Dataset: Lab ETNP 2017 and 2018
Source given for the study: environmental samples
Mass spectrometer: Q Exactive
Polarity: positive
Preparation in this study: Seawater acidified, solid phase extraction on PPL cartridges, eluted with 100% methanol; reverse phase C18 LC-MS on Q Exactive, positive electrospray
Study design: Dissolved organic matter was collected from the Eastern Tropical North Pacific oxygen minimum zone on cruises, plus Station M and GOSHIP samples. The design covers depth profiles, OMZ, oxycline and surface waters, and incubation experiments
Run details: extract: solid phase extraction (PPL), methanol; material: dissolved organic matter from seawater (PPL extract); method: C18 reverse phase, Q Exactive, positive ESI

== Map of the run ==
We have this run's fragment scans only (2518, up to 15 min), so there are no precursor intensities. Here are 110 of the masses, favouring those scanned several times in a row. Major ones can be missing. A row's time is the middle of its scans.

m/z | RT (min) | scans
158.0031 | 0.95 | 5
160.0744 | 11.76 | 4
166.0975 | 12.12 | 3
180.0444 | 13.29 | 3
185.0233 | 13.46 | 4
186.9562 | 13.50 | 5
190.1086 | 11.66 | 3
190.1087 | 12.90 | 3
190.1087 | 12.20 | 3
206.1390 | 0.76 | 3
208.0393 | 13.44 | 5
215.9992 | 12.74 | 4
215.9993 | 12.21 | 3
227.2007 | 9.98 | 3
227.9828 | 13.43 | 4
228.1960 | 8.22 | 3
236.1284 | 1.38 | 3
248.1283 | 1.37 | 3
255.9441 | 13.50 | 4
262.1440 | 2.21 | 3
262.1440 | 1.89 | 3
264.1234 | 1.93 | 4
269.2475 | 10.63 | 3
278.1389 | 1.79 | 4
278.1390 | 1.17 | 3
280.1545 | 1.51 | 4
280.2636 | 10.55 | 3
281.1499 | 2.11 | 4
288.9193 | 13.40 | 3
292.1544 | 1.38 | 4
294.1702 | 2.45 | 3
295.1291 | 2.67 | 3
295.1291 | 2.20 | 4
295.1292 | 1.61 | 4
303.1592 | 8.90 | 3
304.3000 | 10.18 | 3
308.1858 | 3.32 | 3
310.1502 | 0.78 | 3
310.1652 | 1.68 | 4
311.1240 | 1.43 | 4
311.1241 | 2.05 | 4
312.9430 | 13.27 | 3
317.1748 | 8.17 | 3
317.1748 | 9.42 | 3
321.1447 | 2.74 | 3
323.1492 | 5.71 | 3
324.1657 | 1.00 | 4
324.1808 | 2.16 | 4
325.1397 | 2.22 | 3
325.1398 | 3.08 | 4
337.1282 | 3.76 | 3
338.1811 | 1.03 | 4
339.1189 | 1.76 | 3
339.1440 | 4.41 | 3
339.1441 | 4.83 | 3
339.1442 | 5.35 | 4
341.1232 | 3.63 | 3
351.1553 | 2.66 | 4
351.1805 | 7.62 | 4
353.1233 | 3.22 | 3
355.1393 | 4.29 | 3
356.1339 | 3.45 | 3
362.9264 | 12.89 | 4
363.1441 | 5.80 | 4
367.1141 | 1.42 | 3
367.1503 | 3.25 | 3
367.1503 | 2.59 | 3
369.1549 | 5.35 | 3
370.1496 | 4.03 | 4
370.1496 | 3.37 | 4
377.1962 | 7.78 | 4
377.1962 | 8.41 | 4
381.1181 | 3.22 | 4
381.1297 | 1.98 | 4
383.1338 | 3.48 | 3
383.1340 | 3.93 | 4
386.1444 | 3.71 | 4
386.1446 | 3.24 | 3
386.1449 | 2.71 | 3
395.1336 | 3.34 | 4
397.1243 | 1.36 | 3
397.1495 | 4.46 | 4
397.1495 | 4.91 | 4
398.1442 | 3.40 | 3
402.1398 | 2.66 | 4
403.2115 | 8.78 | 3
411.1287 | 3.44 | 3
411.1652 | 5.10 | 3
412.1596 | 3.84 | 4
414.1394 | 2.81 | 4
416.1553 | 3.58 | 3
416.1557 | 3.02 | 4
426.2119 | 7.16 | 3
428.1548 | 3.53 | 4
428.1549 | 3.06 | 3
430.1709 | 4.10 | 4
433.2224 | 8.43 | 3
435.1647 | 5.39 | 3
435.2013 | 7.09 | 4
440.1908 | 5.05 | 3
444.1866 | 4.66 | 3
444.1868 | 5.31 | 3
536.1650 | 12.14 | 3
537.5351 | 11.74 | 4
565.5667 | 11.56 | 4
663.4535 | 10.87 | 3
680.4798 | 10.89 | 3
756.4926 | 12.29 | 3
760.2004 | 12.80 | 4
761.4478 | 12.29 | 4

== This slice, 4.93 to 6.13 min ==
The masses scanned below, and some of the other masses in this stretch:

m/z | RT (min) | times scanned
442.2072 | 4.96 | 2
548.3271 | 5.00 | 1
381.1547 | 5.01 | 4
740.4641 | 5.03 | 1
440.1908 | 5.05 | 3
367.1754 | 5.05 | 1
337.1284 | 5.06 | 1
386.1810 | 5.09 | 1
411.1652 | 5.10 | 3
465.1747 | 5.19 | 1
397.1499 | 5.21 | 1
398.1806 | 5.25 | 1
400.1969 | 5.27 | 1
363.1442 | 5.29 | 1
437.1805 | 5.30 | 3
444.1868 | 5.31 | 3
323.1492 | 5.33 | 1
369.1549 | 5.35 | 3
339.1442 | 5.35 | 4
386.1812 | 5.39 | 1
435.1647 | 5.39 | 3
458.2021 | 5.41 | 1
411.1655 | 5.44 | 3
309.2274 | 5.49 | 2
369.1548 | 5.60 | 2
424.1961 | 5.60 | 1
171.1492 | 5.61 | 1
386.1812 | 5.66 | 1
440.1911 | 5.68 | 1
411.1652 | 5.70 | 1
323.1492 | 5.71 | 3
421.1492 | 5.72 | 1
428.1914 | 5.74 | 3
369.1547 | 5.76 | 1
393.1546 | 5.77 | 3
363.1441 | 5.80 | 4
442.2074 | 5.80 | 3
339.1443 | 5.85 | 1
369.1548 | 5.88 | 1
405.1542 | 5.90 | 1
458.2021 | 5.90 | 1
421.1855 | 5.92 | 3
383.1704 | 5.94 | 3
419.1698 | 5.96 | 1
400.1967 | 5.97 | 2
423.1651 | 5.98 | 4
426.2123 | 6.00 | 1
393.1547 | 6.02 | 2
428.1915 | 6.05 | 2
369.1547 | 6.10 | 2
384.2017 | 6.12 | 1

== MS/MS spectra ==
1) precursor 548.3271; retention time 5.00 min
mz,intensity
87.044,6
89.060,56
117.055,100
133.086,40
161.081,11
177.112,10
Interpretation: Likely COC(=O)COCCOCCOCCOCCOCCOCCOCCOCCOCCOCCO (C23H46O13, [M+NH4]+). Confidence 0.72. Class: Carboxylic acids and derivatives.
Ranked candidates for C23H46O13 [M+NH4]+: COC(=O)COCCOCCOCCOCCOCCOCCOCCOCCOCCOCCO: 0.72; O=C(O)CCOCCOCCOCCOCCOCCOCCOCCOCCOCCOCCO: 0.04; none of these: 0.24
Peak assignments: 87.044 C4H7O2+; 89.060 C4H9O2+ (piece *CCOCCO); 117.055 C5H9O3+; 133.086 C6H13O3+ (piece *CCOCCOCCO); 161.081 C7H13O4+; 177.112 C8H17O4+ (piece *CCOCCOCCOCCO)

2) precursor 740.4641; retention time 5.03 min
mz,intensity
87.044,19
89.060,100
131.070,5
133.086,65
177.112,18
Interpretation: Likely HO-PEG16-OH, OCCOCCOCCOCCOCCOCCOCCOCCOCCOCCOCCOCCOCCOCCOCCOCCO (C32H66O17, [M+NH4]+). Confidence 0.84. Class: Organooxygen compounds.
Ranked candidates for C32H66O17 [M+NH4]+: HO-PEG16-OH, OCCOCCOCCOCCOCCOCCOCCOCCOCCOCCOCCOCCOCCOCCOCCOCCO: 0.84; none of these: 0.16
Peak assignments: 87.044 C4H7O2+; 89.060 C4H9O2+ (piece *CCOCCO); 131.070 C6H11O3+; 133.086 C6H13O3+ (piece *CCOCCOCCO); 177.112 C8H17O4+ (piece *CCOCCOCCOCCO)

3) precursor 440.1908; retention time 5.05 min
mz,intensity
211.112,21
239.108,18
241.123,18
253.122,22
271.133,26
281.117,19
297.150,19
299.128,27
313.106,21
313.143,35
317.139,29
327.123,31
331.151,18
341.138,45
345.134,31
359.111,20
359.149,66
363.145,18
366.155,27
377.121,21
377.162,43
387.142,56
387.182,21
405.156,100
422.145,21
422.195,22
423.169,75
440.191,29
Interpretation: The ion is C21H30NO9+. Confidence 0.99.
Peak assignments: 211.112 C15H15O+; 241.123 C16H17O2+; 271.133 C17H19O3+; 281.117 C18H17O3+; 297.150 C19H21O3+; 299.128 C18H19O4+; 313.106 C18H17O5+; 313.143 C19H21O4+; 317.139 C18H21O5+; 327.123 C19H19O5+; 341.138 C20H21O5+; 345.134 C19H21O6+; 359.149 C20H23O6+; 363.145 C19H23O7+ (C2H7NO2 lost); 366.155 C18H24NO7+ (C3H6O2 lost); 440.191 C21H30NO9+ (precursor)

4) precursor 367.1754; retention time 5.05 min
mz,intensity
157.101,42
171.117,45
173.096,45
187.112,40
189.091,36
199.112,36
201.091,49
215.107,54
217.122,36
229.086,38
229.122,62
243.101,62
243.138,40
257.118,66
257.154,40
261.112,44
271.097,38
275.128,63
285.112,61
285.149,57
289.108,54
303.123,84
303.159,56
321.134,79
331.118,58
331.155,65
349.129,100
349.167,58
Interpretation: Ion C19H27O7+, likely [M+H]+ of C19H26O7; structure open. Confidence 0.94.
Peak assignments: 157.101 C12H13+; 171.117 C13H15+; 173.096 C12H13O+; 187.112 C13H15O+; 189.091 C12H13O2+; 199.112 C14H15O+; 201.091 C13H13O2+; 215.107 C14H15O2+; 217.122 C14H17O2+; 229.122 C15H17O2+; 243.138 C16H19O2+; 257.118 C16H17O3+; 257.154 C17H21O2+; 261.112 C15H17O4+; 271.097 C16H15O4+; 275.128 C16H19O4+ (C3H8O3 lost); 285.112 C17H17O4+; 285.149 C18H21O3+; 289.108 C16H17O5+; 303.123 C17H19O5+; 303.159 C18H23O4+ (CH2O2 + H2O lost); 321.134 C17H21O6+ (C2H6O lost); 331.155 C19H23O5+ (2 H2O lost)

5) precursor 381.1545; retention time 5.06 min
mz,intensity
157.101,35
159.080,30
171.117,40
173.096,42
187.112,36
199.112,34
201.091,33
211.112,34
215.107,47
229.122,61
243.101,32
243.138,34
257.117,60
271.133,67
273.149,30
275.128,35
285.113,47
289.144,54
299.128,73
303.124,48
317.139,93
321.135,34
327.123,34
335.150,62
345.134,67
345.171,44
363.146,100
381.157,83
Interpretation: Ion C19H25O8+, likely [M+H]+ of C19H24O8; structure open. Confidence 0.96.
Peak assignments: 157.101 C12H13+; 159.080 C11H11O+; 171.117 C13H15+; 173.096 C12H13O+; 187.112 C13H15O+; 199.112 C14H15O+; 201.091 C13H13O2+; 211.112 C15H15O+; 215.107 C14H15O2+; 229.122 C15H17O2+; 243.101 C15H15O3+; 243.138 C16H19O2+; 257.117 C16H17O3+; 271.133 C17H19O3+; 273.149 C17H21O3+; 275.128 C16H19O4+; 285.113 C17H17O4+; 289.144 C17H21O4+ (C2H4O4 lost); 299.128 C18H19O4+; 303.124 C17H19O5+ (C2H6O3 lost); 317.139 C18H21O5+ (CH2O2 + H2O lost); 327.123 C19H19O5+ (3 H2O lost); 345.134 C19H21O6+ (2 H2O lost); 381.157 C19H25O8+ (precursor)

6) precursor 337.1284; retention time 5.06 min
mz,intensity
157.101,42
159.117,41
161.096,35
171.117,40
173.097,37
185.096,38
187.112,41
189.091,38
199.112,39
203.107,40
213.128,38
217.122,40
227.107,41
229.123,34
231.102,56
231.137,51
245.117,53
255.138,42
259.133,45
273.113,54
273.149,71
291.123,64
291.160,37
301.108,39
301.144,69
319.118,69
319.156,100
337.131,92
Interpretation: Neutral losses: H2O to 319.118, 2 H2O to 301.108, CH2O2 to 291.123, CH2O2 + H2O to 273.113. Fragments with one fitting formula: 171.117 C13H15+, 159.117 C12H15+, 157.101 C12H13+. No confident formula. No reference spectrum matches.

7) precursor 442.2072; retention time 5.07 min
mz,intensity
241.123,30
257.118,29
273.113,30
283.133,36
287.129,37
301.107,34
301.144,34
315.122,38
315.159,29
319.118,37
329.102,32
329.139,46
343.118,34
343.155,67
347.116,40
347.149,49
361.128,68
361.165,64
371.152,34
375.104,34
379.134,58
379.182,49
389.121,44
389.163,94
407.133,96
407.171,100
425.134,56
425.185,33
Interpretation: The ion is C21H32NO9+. This scan alone may not settle the call.

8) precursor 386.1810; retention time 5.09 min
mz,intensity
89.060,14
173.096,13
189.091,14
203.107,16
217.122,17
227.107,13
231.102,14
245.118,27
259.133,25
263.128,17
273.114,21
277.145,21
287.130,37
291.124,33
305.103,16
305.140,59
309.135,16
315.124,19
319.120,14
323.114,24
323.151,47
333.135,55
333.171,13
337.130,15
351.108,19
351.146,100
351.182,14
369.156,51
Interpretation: Ion C18H28NO8+, likely [M+NH4]+ of C18H24O8; structure open.

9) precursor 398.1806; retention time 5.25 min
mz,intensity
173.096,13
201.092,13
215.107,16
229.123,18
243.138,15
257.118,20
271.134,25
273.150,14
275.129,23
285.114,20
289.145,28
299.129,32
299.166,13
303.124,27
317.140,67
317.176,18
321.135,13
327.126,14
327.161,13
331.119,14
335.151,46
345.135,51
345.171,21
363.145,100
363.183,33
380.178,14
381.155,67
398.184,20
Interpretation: Ion C19H28NO8+, likely [M+NH4]+ of C19H24O8; structure open.

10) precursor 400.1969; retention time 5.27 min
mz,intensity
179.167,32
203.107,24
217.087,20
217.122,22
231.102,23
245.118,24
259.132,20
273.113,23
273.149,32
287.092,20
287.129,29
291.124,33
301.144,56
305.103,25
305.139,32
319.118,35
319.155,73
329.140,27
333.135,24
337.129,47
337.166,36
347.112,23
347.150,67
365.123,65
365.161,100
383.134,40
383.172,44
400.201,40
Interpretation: The ion is C19H30NO8+. Confidence 0.99.
Peak assignments: 203.107 C13H15O2+; 217.087 C13H13O3+; 217.122 C14H17O2+; 273.113 C16H17O4+; 273.149 C17H21O3+; 287.092 C16H15O5+; 287.129 C17H19O4+; 291.124 C16H19O5+; 301.144 C18H21O4+; 305.103 C16H17O6+; 305.139 C17H21O5+; 319.118 C17H19O6+; 319.155 C18H23O5+; 329.140 C19H21O5+; 337.129 C17H21O7+; 347.150 C19H23O6+ (2 H2O + NH3 lost); 400.201 C19H30NO8+ (precursor)

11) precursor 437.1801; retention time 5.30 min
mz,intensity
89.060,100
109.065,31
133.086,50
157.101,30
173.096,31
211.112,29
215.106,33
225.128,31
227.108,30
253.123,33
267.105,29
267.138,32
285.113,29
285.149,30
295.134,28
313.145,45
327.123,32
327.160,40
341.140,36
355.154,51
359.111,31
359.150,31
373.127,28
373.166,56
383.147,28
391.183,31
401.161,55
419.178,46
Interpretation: Ion C22H29O9+, likely [M+H]+ of C22H28O9; structure open. This scan alone may not settle the call. Confidence 0.84.
Peak assignments: 89.060 C4H9O2+; 109.065 C7H9O+; 133.086 C6H13O3+; 157.101 C12H13+; 173.096 C12H13O+; 211.112 C15H15O+; 215.106 C14H15O2+; 225.128 C16H17O+; 227.108 C15H15O2+; 253.123 C17H17O2+; 267.138 C18H19O2+; 285.113 C17H17O4+; 285.149 C18H21O3+; 295.134 C19H19O3+; 313.145 C19H21O4+; 327.123 C19H19O5+; 341.140 C20H21O5+; 355.154 C21H23O5+; 359.150 C20H23O6+ (C2H6O3 lost); 401.161 C22H25O7+ (2 H2O lost)

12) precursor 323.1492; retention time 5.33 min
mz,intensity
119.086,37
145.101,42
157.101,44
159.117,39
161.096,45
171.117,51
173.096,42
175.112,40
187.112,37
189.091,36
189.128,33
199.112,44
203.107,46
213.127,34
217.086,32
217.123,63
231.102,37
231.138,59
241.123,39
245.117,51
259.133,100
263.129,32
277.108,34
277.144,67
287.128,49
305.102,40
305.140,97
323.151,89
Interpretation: Neutral losses: H2O to 305.140, 2 H2O to 287.128, CH2O2 to 277.144, CH2O2 + H2O to 259.133. Fragments with one fitting formula: 171.117 C13H15+, 159.117 C12H15+, 157.101 C12H13+, 145.101 C11H13+, 119.086 C9H11+. No confident formula. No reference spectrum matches.

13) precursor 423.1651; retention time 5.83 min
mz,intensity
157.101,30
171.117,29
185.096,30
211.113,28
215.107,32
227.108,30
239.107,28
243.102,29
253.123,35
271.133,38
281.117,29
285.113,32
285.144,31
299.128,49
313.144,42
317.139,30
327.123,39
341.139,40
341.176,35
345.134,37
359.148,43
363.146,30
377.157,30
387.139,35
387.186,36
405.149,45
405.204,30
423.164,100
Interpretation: Ion C21H27O9+, likely [M+H]+ of C21H26O9; structure open. Confidence 0.85. Class: Prenol lipids.
Peak assignments: 157.101 C12H13+; 171.117 C13H15+; 185.096 C13H13O+; 211.113 C15H15O+; 215.107 C14H15O2+; 239.107 C16H15O2+; 243.102 C15H15O3+; 253.123 C17H17O2+; 271.133 C17H19O3+; 281.117 C18H17O3+; 285.113 C17H17O4+; 299.128 C18H19O4+; 313.144 C19H21O4+; 317.139 C18H21O5+; 327.123 C19H19O5+; 341.139 C20H21O5+; 345.134 C19H21O6+ (C2H6O3 lost); 423.164 C21H27O9+ (precursor)

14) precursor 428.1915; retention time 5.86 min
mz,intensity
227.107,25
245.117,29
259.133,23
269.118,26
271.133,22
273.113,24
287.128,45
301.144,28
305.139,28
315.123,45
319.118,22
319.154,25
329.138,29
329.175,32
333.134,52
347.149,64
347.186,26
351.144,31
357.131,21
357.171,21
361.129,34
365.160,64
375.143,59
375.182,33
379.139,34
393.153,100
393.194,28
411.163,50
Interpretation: Ion C20H30NO9+, likely [M+NH4]+ of C20H26O9; structure open. Confidence 0.98.
Peak assignments: 227.107 C15H15O2+; 245.117 C15H17O3+; 259.133 C16H19O3+; 269.118 C17H17O3+; 271.133 C17H19O3+; 287.128 C17H19O4+; 301.144 C18H21O4+; 305.139 C17H21O5+; 315.123 C18H19O5+; 319.118 C17H19O6+; 319.154 C18H23O5+; 329.138 C19H21O5+; 333.134 C18H21O6+; 347.149 C19H23O6+; 351.144 C18H23O7+ (C2H7NO2 lost); 361.129 C19H21O7+; 365.160 C19H25O7+ (CH5NO2 lost); 375.143 C20H23O7+ (2 H2O + NH3 lost); 379.139 C19H23O8+

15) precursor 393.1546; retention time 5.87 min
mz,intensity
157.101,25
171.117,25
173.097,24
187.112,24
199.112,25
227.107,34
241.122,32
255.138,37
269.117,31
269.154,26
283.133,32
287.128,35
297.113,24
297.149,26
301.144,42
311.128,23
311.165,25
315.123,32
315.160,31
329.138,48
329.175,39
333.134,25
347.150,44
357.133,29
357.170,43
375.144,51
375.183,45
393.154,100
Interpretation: Ion C20H25O8+, likely [M+H]+ of C20H24O8; structure open. Confidence 0.90.
Peak assignments: 157.101 C12H13+; 171.117 C13H15+; 173.097 C12H13O+; 187.112 C13H15O+; 199.112 C14H15O+; 227.107 C15H15O2+; 241.122 C16H17O2+; 255.138 C17H19O2+; 269.117 C17H17O3+; 269.154 C18H21O2+; 283.133 C18H19O3+; 287.128 C17H19O4+; 297.113 C18H17O4+; 297.149 C19H21O3+ (CH4O5 lost); 301.144 C18H21O4+ (C2H4O4 lost); 311.128 C19H19O4+; 315.123 C18H19O5+ (C2H6O3 lost); 315.160 C19H23O4+ (CH2O4 lost); 329.138 C19H21O5+ (CH2O2 + H2O lost); 333.134 C18H21O6+ (C2H4O2 lost); 347.150 C19H23O6+ (CH2O2 lost); 357.133 C20H21O6+ (2 H2O lost); 375.144 C20H23O7+ (H2O lost); 393.154 C20H25O8+ (precursor)

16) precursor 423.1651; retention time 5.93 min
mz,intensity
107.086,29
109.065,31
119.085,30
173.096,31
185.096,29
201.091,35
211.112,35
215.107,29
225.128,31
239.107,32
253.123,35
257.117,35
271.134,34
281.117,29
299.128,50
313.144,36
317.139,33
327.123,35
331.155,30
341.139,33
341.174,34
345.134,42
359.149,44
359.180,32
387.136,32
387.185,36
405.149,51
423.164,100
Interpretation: Ion C21H27O9+, likely [M+H]+ of C21H26O9; structure open. Confidence 0.84.
Peak assignments: 107.086 C8H11+; 109.065 C7H9O+; 119.085 C9H11+; 173.096 C12H13O+; 185.096 C13H13O+; 201.091 C13H13O2+; 211.112 C15H15O+; 215.107 C14H15O2+; 225.128 C16H17O+; 239.107 C16H15O2+; 253.123 C17H17O2+; 257.117 C16H17O3+; 271.134 C17H19O3+; 281.117 C18H17O3+; 299.128 C18H19O4+; 313.144 C19H21O4+; 317.139 C18H21O5+; 327.123 C19H19O5+; 331.155 C19H23O5+ (C2H4O4 lost); 341.139 C20H21O5+; 345.134 C19H21O6+ (C2H6O3 lost); 359.149 C20H23O6+ (CH2O2 + H2O lost); 423.164 C21H27O9+ (precursor)

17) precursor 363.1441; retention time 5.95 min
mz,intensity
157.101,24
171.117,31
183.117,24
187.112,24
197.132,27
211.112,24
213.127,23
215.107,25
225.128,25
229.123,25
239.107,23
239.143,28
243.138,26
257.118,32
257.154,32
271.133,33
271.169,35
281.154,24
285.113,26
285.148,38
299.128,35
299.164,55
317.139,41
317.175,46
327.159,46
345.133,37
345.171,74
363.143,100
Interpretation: Ion C19H23O7+, likely [M+H]+ of C19H22O7; structure open. Confidence 0.91.
Peak assignments: 157.101 C12H13+; 171.117 C13H15+; 183.117 C14H15+; 187.112 C13H15O+; 197.132 C15H17+; 211.112 C15H15O+; 213.127 C15H17O+; 215.107 C14H15O2+; 225.128 C16H17O+; 229.123 C15H17O2+; 239.107 C16H15O2+; 239.143 C17H19O+; 243.138 C16H19O2+; 257.118 C16H17O3+; 257.154 C17H21O2+; 271.133 C17H19O3+ (C2H4O4 lost); 285.113 C17H17O4+ (C2H6O3 lost); 285.148 C18H21O3+ (CH2O4 lost); 299.128 C18H19O4+ (CH2O2 + H2O lost); 317.139 C18H21O5+ (CH2O2 lost); 345.133 C19H21O6+ (H2O lost); 363.143 C19H23O7+ (precursor)

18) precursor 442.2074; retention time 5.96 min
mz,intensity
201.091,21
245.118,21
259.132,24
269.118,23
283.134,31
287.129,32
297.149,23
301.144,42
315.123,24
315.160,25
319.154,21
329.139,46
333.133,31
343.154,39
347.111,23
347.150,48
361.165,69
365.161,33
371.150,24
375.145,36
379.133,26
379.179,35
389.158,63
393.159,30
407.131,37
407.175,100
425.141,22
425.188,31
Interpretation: Ion C21H32NO9+, likely [M+NH4]+ of C21H28O9; structure open. Confidence 0.94.
Peak assignments: 201.091 C13H13O2+; 245.118 C15H17O3+; 283.134 C18H19O3+; 297.149 C19H21O3+; 301.144 C18H21O4+; 315.123 C18H19O5+; 315.160 C19H23O4+; 319.154 C18H23O5+; 329.139 C19H21O5+; 333.133 C18H21O6+; 343.154 C20H23O5+; 347.150 C19H23O6+; 361.165 C20H25O6+; 371.150 C21H23O6+

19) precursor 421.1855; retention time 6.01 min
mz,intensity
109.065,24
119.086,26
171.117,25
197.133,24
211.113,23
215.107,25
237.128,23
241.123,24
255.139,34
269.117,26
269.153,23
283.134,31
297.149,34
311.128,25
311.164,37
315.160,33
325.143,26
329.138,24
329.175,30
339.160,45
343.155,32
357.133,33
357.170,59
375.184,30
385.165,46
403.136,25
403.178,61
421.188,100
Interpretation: Ion C22H29O8+, likely [M+H]+ of C22H28O8; structure open. Confidence 0.94.
Peak assignments: 109.065 C7H9O+; 119.086 C9H11+; 171.117 C13H15+; 197.133 C15H17+; 211.113 C15H15O+; 215.107 C14H15O2+; 237.128 C17H17O+; 241.123 C16H17O2+; 255.139 C17H19O2+; 269.117 C17H17O3+; 269.153 C18H21O2+; 283.134 C18H19O3+; 297.149 C19H21O3+; 311.128 C19H19O4+; 311.164 C20H23O3+; 315.160 C19H23O4+; 325.143 C20H21O4+; 329.138 C19H21O5+ (C3H8O3 lost); 329.175 C20H25O4+ (C2H4O4 lost); 339.160 C21H23O4+; 343.155 C20H23O5+ (C2H6O3 lost); 357.133 C20H21O6+; 357.170 C21H25O5+ (CH2O2 + H2O lost); 385.165 C22H25O6+ (2 H2O lost); 421.188 C22H29O8+ (precursor)

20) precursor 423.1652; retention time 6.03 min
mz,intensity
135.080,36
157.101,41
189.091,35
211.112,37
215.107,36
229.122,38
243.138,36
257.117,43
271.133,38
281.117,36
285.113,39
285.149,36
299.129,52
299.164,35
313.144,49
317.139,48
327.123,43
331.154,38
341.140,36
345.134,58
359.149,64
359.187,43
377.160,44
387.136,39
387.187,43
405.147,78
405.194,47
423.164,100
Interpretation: Ion C21H27O9+, likely [M+H]+ of C21H26O9; structure open. Confidence 0.81.
Peak assignments: 135.080 C9H11O+; 157.101 C12H13+; 189.091 C12H13O2+; 211.112 C15H15O+; 215.107 C14H15O2+; 229.122 C15H17O2+; 243.138 C16H19O2+; 257.117 C16H17O3+; 271.133 C17H19O3+; 281.117 C18H17O3+; 285.113 C17H17O4+; 285.149 C18H21O3+; 299.129 C18H19O4+; 299.164 C19H23O3+; 313.144 C19H21O4+; 317.139 C18H21O5+; 327.123 C19H19O5+; 331.154 C19H23O5+ (C2H4O4 lost); 345.134 C19H21O6+ (C2H6O3 lost); 359.149 C20H23O6+ (CH2O2 + H2O lost); 377.160 C20H25O7+ (CH2O2 lost); 423.164 C21H27O9+ (precursor)

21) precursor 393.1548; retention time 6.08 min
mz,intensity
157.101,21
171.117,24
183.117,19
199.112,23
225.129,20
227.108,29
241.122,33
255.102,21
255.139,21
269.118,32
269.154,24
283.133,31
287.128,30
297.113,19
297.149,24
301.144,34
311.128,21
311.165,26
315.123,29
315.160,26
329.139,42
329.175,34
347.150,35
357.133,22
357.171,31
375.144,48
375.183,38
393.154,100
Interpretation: Ion C20H25O8+, likely [M+H]+ of C20H24O8; structure open. Confidence 0.89.
Peak assignments: 157.101 C12H13+; 171.117 C13H15+; 183.117 C14H15+; 199.112 C14H15O+; 227.108 C15H15O2+; 241.122 C16H17O2+; 255.102 C16H15O3+; 255.139 C17H19O2+; 269.118 C17H17O3+; 269.154 C18H21O2+; 283.133 C18H19O3+; 287.128 C17H19O4+; 297.113 C18H17O4+; 297.149 C19H21O3+ (CH4O5 lost); 301.144 C18H21O4+ (C2H4O4 lost); 311.128 C19H19O4+; 315.123 C18H19O5+ (C2H6O3 lost); 315.160 C19H23O4+ (CH2O4 lost); 329.139 C19H21O5+ (CH2O2 + H2O lost); 347.150 C19H23O6+ (CH2O2 lost); 357.133 C20H21O6+ (2 H2O lost); 375.144 C20H23O7+ (H2O lost); 393.154 C20H25O8+ (precursor)

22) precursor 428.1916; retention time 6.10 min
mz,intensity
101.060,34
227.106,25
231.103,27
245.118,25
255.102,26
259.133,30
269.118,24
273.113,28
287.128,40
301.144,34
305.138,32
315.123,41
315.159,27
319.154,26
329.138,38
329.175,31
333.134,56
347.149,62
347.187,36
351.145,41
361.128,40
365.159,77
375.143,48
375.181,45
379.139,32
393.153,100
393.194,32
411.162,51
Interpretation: Ion C20H30NO9+, likely [M+NH4]+ of C20H26O9; structure open. Confidence 0.96.
Peak assignments: 101.060 C5H9O2+; 227.106 C15H15O2+; 231.103 C14H15O3+; 245.118 C15H17O3+; 259.133 C16H19O3+; 269.118 C17H17O3+; 287.128 C17H19O4+; 301.144 C18H21O4+; 305.138 C17H21O5+; 315.123 C18H19O5+; 315.159 C19H23O4+; 319.154 C18H23O5+; 329.138 C19H21O5+; 333.134 C18H21O6+; 347.149 C19H23O6+; 351.145 C18H23O7+ (C2H7NO2 lost); 361.128 C19H21O7+; 365.159 C19H25O7+ (CH5NO2 lost); 375.143 C20H23O7+ (2 H2O + NH3 lost); 379.139 C19H23O8+

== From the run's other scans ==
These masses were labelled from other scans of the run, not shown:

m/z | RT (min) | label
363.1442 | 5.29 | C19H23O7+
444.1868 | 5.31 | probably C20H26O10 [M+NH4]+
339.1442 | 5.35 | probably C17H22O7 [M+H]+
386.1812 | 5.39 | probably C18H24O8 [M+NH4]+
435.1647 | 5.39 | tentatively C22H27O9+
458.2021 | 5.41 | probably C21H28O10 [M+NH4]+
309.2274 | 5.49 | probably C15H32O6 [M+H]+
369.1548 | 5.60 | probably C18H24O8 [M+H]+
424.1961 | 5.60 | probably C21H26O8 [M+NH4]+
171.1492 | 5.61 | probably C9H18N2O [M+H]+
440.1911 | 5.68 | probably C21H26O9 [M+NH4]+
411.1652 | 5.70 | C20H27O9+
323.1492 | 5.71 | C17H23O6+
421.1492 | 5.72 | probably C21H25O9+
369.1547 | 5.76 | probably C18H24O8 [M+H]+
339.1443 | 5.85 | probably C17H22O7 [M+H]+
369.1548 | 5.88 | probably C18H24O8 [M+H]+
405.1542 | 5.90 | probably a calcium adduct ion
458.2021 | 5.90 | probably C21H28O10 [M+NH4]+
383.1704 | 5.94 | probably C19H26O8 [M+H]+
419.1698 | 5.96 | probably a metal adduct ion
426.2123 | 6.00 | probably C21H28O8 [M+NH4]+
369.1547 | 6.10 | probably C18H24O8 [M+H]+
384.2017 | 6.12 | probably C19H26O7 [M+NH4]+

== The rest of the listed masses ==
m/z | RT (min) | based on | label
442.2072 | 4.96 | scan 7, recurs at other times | probably C21H32NO9+ (perhaps background, or a peak's tail)
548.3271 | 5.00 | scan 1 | likely COC(=O)COCCOCCOCCOCCOCCOCCOCCOCCOCCOCCO, C23H46O13 [M+NH4]+, usually a lab contaminant
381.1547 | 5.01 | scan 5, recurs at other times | probably C19H24O8 [M+H]+ (perhaps background, or a peak's tail)
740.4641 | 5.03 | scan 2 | likely HO-PEG16-OH, C32H66O17 [M+NH4]+, usually a lab contaminant
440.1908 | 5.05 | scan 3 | C21H30NO9+
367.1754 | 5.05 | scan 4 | probably C19H26O7 [M+H]+
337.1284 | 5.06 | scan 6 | unknown
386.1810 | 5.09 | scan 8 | probably C18H24O8 [M+NH4]+
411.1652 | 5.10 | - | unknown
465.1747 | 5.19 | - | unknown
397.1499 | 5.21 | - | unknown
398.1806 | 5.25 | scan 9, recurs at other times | probably C19H24O8 [M+NH4]+ (perhaps background, or a peak's tail)
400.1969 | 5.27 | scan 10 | C19H30NO8+
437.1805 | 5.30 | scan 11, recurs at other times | probably C22H28O9 [M+H]+ (perhaps background, or a peak's tail)
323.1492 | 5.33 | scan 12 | unknown
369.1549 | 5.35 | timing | probably [M+H]+ of the molecule that gives 386.1812 (C18H24O8)
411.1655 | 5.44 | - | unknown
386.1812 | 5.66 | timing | probably [M+NH4]+ of the molecule that gives 369.1548 (C18H24O8)
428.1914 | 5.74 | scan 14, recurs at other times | probably C20H26O9 [M+NH4]+ (perhaps background, or a peak's tail)
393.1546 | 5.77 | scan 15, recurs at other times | probably C20H24O8 [M+H]+ (perhaps background, or a peak's tail)
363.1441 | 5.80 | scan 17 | probably C19H22O7 [M+H]+
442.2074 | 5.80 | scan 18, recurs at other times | probably C21H28O9 [M+NH4]+ (perhaps background, or a peak's tail)
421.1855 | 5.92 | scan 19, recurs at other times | probably C22H28O8 [M+H]+ (perhaps background, or a peak's tail)
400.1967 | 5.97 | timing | probably [M+NH4]+ of the molecule that gives 383.1704 (C19H26O8)
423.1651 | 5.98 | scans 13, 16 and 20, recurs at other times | probably C21H26O9 [M+H]+ (perhaps background, or a peak's tail)
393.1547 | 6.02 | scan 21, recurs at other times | probably C20H24O8 [M+H]+ (perhaps background, or a peak's tail)
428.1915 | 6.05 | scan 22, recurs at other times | probably C20H26O9 [M+NH4]+ (perhaps background, or a peak's tail)

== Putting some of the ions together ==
- At 5.39 min, 2 masses probably come from one molecule, C18H24O8: 386.1812 [M+NH4]+ and 369.1549 [M+H]+.
- At 5.60 min, 2 masses probably come from one molecule, C18H24O8: 369.1548 [M+H]+ and 386.1812 [M+NH4]+.
- At 5.94 min, 2 masses probably come from one molecule, C19H26O8: 383.1704 [M+H]+ and 400.1967 [M+NH4]+.